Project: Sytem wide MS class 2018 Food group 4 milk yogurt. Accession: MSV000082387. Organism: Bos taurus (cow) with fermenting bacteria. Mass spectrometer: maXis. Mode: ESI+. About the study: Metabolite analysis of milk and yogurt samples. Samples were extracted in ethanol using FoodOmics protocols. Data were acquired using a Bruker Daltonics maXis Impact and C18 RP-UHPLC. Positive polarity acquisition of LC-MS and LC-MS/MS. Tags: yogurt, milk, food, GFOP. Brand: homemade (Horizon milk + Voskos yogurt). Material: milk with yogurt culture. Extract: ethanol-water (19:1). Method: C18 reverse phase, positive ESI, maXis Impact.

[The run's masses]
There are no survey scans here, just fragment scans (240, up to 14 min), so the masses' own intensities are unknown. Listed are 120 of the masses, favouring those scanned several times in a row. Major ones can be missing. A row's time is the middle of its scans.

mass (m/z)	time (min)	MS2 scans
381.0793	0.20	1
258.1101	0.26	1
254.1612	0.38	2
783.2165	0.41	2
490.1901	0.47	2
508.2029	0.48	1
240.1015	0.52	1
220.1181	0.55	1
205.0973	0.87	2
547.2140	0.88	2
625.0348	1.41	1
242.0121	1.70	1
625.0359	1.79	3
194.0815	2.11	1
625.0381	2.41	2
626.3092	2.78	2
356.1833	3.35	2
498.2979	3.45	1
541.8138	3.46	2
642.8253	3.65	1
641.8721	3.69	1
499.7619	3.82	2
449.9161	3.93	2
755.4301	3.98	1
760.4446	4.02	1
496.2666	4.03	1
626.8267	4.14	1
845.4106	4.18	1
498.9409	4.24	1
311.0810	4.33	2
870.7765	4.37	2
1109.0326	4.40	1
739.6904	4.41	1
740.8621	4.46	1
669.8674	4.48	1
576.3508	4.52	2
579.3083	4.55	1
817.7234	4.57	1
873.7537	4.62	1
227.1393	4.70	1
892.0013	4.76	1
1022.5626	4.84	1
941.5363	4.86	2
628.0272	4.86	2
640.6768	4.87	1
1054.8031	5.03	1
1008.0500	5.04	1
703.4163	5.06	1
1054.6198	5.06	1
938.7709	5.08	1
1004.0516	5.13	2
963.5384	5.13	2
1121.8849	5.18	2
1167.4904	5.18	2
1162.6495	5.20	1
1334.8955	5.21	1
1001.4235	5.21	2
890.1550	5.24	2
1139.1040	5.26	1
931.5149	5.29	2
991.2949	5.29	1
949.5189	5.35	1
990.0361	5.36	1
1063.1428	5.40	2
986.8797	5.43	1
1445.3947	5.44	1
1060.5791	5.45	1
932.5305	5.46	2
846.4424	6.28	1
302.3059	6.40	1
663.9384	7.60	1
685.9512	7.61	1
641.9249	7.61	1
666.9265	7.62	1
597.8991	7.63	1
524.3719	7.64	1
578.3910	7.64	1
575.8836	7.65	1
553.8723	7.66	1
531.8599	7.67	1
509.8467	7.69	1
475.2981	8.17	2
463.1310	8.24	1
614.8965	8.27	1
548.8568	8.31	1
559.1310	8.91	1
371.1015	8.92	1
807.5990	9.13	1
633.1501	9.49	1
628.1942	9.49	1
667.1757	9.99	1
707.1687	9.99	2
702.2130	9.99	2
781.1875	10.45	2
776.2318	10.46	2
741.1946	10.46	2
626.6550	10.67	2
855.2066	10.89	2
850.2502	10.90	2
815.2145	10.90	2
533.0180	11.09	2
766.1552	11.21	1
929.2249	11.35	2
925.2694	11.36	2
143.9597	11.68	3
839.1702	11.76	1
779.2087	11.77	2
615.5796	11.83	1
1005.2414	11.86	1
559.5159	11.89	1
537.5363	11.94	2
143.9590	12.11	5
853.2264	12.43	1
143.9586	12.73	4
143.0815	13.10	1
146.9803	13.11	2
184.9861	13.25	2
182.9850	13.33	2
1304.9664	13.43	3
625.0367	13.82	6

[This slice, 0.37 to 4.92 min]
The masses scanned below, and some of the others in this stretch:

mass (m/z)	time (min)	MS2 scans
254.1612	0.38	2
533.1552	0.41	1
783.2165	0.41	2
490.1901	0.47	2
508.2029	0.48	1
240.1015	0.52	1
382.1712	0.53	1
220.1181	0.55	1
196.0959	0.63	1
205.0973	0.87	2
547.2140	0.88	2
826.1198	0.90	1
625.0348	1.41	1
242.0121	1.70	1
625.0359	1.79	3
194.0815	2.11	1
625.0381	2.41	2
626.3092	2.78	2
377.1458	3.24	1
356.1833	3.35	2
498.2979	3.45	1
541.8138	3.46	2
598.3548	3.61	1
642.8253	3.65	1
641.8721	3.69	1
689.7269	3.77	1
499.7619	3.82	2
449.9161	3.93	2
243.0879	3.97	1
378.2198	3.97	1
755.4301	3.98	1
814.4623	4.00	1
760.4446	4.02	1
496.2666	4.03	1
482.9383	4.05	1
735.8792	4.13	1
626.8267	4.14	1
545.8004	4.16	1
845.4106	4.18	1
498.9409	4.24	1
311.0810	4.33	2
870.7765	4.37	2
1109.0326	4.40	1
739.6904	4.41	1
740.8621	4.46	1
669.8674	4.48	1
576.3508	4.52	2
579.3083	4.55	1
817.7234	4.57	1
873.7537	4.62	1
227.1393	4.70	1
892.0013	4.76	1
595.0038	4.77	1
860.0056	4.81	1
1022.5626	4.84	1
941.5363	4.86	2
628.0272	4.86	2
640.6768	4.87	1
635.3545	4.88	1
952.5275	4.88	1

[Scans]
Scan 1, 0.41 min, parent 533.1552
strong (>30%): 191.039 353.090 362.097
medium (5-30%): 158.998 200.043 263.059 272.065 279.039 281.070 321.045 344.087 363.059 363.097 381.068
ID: Losses from the precursor: C6H12O6 to 353.090. Candidate ion formulas, none certain: C20H29N4O11S+ 0.14.

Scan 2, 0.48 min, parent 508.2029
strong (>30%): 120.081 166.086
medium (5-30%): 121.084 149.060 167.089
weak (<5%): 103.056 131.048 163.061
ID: Tentative composition C21H34NO13+. Another ion of the same compound would help confirm this. Confidence 0.86.
Peak formulas, by exact mass: 120.081 C8H10N+; 149.060 C9H9O2+; 166.086 C9H12NO2+

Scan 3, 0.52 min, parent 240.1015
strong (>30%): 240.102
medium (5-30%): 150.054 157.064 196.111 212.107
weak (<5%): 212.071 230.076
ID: Ion formula C15H14NO2+; adduct and structure open. A better scan would help confirm this. Confidence 0.94.
Peak formulas, by exact mass: 150.054 C8H8NO2+ (loss of C7H6); 157.064 C11H9O+ (loss of C4H5NO); 196.111 C14H14N+ (loss of CO2); 212.071 C13H10NO2+ (loss of C2H4); 212.107 C14H14NO+ (loss of CO); 240.102 C15H14NO2+ (precursor)

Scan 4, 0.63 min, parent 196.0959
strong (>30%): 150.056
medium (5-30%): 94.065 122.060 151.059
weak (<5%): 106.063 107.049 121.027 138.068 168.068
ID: Tentative composition C10H14NO3+. Confidence 0.83.
Peak formulas, by exact mass: 94.065 C6H8N+; 107.049 C7H7O+ (loss of C3H7NO2); 122.060 C7H8NO+ (loss of C3H6O2); 150.056 C8H8NO2+ (loss of C2H6O)

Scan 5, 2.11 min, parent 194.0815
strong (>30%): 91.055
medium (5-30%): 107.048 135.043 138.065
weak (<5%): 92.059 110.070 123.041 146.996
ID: Tentative composition C10H12NO3+. This spectrum alone may not be enough to confirm it. Confidence 0.81.
Peak formulas, by exact mass: 91.055 C7H7+; 107.048 C7H7O+ (loss of C3H5NO2)

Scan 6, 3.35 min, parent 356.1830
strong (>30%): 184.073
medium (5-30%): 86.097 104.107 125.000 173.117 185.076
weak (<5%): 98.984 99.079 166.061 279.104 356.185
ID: Probably LPC 6:0, C14H30NO7P, as [M+H]+. Confidence 0.75.
Peak formulas, by exact mass: 86.097 C5H12N+; 104.107 C5H14NO+; 125.000 C2H6O4P+; 173.117 C9H17O3+; 184.073 C5H15NO4P+; 356.185 C14H31NO7P+ (precursor)

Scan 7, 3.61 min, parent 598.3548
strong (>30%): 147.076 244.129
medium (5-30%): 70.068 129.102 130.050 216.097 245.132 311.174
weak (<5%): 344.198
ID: Low-mass fragments fit 147.076 C5H11N2O3+, 130.050 C5H8NO3+.

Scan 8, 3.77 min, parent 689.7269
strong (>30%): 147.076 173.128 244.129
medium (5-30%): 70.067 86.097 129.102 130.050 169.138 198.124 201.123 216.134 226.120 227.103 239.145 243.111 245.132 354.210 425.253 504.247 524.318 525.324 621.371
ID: Low-mass fragments fit 147.076 C5H11N2O3+, 130.050 C5H8NO3+, 129.102 C6H13N2O+.

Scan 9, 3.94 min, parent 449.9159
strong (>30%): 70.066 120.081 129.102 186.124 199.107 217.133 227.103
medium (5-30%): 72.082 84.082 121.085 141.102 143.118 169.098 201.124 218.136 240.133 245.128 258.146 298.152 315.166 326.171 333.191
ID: Low-mass fragments fit 143.118 C7H15N2O+, 141.102 C7H13N2O+, 129.102 C6H13N2O+, 120.081 C8H10N+. Possible markers: 120.081 (phenylalanine immonium).

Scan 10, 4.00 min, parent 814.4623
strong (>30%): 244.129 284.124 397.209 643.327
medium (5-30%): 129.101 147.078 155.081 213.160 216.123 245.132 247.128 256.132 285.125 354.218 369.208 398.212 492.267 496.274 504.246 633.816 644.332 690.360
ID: Unknown.

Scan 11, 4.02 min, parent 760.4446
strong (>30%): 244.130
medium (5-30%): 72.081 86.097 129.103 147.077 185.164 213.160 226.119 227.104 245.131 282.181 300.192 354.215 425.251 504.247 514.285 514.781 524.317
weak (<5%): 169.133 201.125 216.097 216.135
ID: Low-mass fragments fit 147.077 C5H11N2O3+, 86.097 C5H12N+, 72.081 C4H10N+.

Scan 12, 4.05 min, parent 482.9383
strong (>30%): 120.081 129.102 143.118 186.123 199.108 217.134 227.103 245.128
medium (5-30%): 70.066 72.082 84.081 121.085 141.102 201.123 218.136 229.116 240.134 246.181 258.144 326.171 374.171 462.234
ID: Low-mass fragments fit 143.118 C7H15N2O+, 129.102 C6H13N2O+, 120.081 C8H10N+, 84.081 C5H10N+. Possible markers: 120.081 (phenylalanine immonium), 84.081 (lysine or pipecolate immonium).

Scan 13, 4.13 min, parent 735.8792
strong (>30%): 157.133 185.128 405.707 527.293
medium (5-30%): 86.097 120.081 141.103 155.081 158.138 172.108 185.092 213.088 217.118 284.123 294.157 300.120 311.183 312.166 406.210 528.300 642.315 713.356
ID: Low-mass fragments fit 172.108 C7H14N3O2+, 141.103 C7H13N2O+, 120.081 C8H10N+, 86.097 C5H12N+. Possible markers: 86.097 (leucine or isoleucine immonium).

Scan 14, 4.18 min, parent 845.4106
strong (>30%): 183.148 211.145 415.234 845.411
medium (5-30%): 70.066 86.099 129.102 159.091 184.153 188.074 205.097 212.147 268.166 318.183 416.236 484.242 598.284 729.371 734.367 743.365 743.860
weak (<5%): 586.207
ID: Low-mass fragments fit 159.091 C10H11N2+, 129.102 C6H13N2O+.

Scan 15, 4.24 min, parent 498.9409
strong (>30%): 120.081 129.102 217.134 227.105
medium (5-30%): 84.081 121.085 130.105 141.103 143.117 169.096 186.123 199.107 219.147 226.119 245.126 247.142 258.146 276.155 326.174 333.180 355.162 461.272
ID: Low-mass fragments fit 141.103 C7H13N2O+, 129.102 C6H13N2O+, 120.081 C8H10N+, 84.081 C5H10N+. Possible markers: 120.081 (phenylalanine immonium).

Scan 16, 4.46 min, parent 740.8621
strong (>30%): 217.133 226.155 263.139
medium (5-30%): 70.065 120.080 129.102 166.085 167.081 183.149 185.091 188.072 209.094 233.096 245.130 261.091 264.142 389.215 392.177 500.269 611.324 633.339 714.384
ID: Low-mass fragments fit 120.080 C8H10N+, 70.065 C4H8N+.

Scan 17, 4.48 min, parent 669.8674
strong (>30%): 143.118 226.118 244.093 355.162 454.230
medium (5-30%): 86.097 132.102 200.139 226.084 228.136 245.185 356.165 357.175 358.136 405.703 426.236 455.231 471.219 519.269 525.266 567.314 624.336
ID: Low-mass fragments fit 86.097 C5H12N+. Possible markers: 86.097 (leucine or isoleucine immonium).

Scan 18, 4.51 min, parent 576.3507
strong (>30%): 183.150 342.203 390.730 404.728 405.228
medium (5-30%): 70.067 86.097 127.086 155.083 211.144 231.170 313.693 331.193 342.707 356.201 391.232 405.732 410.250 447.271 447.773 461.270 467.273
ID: Tentative composition C28H46N7O6+. This spectrum alone may not be enough to confirm it. Confidence 0.70.
Peak formulas, by exact mass: 86.097 C5H12N+; 127.086 C6H11N2O+; 183.150 C10H19N2O+; 211.144 C11H19N2O2+; 231.170 C11H23N2O3+; 405.228 C23H33O6+; 410.250 C18H32N7O4+; 447.271 C22H35N6O4+; 467.273 C22H37N5O6+•

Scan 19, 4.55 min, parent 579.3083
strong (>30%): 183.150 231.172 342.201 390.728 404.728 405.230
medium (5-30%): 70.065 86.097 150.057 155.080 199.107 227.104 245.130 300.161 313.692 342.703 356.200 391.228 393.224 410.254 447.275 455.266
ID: Low-mass fragments fit 86.097 C5H12N+, 70.065 C4H8N+. Possible markers: 86.097 (leucine or isoleucine immonium), 70.065 (proline immonium).

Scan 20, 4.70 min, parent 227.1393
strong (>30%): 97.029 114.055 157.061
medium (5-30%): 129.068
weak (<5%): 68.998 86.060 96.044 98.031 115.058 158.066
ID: [M+H]+ of C11H18N2O3; best candidate, uncertain: pentobarbital, CCCC(C)C1(CC)C(=O)NC(=O)NC1=O. Confidence 0.58.
Chance of each structure for C11H18N2O3 [M+H]+: pentobarbital, CCCC(C)C1(CC)C(=O)NC(=O)NC1=O, p=0.58; 5-ethyl-5-pentan-3-yl-1,3-diazinane-2,4,6-trione, CCC(CC)C1(CC)C(=O)NC(=O)NC1=O, p=0.06; Amobarbital, CCC1(CCC(C)C)C(=O)N=C(O)NC1=O, p=0.06; 5-ethyl-1-pentan-2-yl-1,3-diazinane-2,4,6-trione, CCCC(C)N1C(=O)NC(=O)C(CC)C1=O, p=0.05; not listed, p=0.25
Peak formulas, by exact mass: 97.029 C5H5O2+; 114.055 C5H8NO2+; 157.061 C6H9N2O3+ (loss of C5H10)

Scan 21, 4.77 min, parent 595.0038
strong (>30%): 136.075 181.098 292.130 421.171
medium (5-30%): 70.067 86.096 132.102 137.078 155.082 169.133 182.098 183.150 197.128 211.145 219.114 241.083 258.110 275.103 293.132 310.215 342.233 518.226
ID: Low-mass fragments fit 155.082 C7H11N2O2+, 132.102 C6H14NO2+.

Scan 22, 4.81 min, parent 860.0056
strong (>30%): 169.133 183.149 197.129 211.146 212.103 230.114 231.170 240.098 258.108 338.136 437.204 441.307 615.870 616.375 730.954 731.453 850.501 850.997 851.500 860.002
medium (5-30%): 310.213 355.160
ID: No confident match or formula.

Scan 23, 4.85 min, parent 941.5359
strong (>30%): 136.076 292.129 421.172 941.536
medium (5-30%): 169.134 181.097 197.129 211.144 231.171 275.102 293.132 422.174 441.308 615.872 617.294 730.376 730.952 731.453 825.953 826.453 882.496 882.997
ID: Low-mass fragments fit 169.134 C9H17N2O+, 136.076 C8H10NO+. Possible markers: 136.076 (tyrosine immonium).

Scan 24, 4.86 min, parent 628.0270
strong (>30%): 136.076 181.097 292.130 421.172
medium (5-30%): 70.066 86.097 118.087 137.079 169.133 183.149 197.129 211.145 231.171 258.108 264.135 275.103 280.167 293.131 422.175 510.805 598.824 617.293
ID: Low-mass fragments fit 136.076 C8H10NO+, 118.087 C5H12NO2+, 86.097 C5H12N+. Possible markers: 136.076 (tyrosine immonium), 86.097 (leucine or isoleucine immonium).

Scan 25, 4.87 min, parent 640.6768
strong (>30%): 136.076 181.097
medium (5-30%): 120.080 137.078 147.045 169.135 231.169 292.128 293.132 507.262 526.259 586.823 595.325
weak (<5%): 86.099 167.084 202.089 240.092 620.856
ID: Low-mass fragments fit 136.076 C8H10NO+, 120.080 C8H10N+. Possible markers: 136.076 (tyrosine immonium).

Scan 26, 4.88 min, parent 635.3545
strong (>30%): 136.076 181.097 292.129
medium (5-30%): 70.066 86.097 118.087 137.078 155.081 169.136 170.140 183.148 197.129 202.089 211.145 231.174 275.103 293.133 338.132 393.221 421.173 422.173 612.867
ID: Low-mass fragments fit 118.087 C5H12NO2+, 86.097 C5H12N+. Possible markers: 86.097 (leucine or isoleucine immonium).

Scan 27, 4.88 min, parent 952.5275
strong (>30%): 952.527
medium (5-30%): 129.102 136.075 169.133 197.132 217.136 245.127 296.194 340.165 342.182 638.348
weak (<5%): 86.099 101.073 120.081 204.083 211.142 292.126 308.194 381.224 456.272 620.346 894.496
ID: Low-mass fragments fit 129.102 C6H13N2O+, 120.081 C8H10N+. Possible markers: 120.081 (phenylalanine immonium).

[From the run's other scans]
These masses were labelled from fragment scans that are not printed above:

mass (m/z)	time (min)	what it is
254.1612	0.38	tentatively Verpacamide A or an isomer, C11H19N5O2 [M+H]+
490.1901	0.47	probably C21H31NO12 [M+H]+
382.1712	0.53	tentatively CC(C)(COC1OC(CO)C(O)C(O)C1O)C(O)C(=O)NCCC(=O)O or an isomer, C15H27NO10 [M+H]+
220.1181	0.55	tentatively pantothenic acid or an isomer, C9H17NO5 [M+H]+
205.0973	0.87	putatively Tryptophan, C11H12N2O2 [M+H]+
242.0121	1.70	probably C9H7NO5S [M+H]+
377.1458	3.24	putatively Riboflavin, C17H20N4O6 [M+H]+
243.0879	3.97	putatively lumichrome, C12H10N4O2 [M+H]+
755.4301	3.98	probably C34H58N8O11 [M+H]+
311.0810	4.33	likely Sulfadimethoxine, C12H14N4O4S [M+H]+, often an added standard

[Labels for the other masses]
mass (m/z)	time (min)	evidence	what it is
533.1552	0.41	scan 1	unlabelled
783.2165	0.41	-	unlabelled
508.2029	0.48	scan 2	tentatively C21H34NO13+
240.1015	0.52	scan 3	probably C15H14NO2+
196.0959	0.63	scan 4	tentatively C10H14NO3+
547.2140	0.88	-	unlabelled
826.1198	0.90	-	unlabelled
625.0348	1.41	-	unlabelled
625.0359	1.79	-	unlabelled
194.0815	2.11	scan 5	tentatively C10H12NO3+
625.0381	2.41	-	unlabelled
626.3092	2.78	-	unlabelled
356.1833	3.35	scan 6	likely LPC 6:0, C14H30NO7P [M+H]+
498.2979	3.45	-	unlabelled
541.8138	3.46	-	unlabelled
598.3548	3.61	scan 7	unlabelled
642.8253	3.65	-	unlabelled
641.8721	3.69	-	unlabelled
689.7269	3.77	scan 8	unlabelled
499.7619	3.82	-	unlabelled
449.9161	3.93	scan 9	unlabelled
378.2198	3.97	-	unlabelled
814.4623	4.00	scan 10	unlabelled
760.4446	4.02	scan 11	unlabelled
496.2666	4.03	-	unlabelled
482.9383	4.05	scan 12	unlabelled
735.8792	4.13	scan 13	unlabelled
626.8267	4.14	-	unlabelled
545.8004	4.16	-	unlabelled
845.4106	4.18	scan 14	unlabelled
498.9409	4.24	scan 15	unlabelled
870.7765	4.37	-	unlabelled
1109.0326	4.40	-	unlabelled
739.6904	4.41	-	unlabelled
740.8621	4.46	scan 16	unlabelled
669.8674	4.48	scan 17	unlabelled
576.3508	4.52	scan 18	tentatively C28H46N7O6+
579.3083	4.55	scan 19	unlabelled
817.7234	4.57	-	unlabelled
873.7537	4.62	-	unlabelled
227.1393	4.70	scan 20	tentatively pentobarbital, C11H18N2O3 [M+H]+
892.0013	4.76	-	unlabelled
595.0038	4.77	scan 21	unlabelled
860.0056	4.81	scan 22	unlabelled
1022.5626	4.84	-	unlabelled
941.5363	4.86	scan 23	unlabelled
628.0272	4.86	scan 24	unlabelled
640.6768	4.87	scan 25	unlabelled
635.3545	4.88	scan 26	unlabelled
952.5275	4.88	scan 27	unlabelled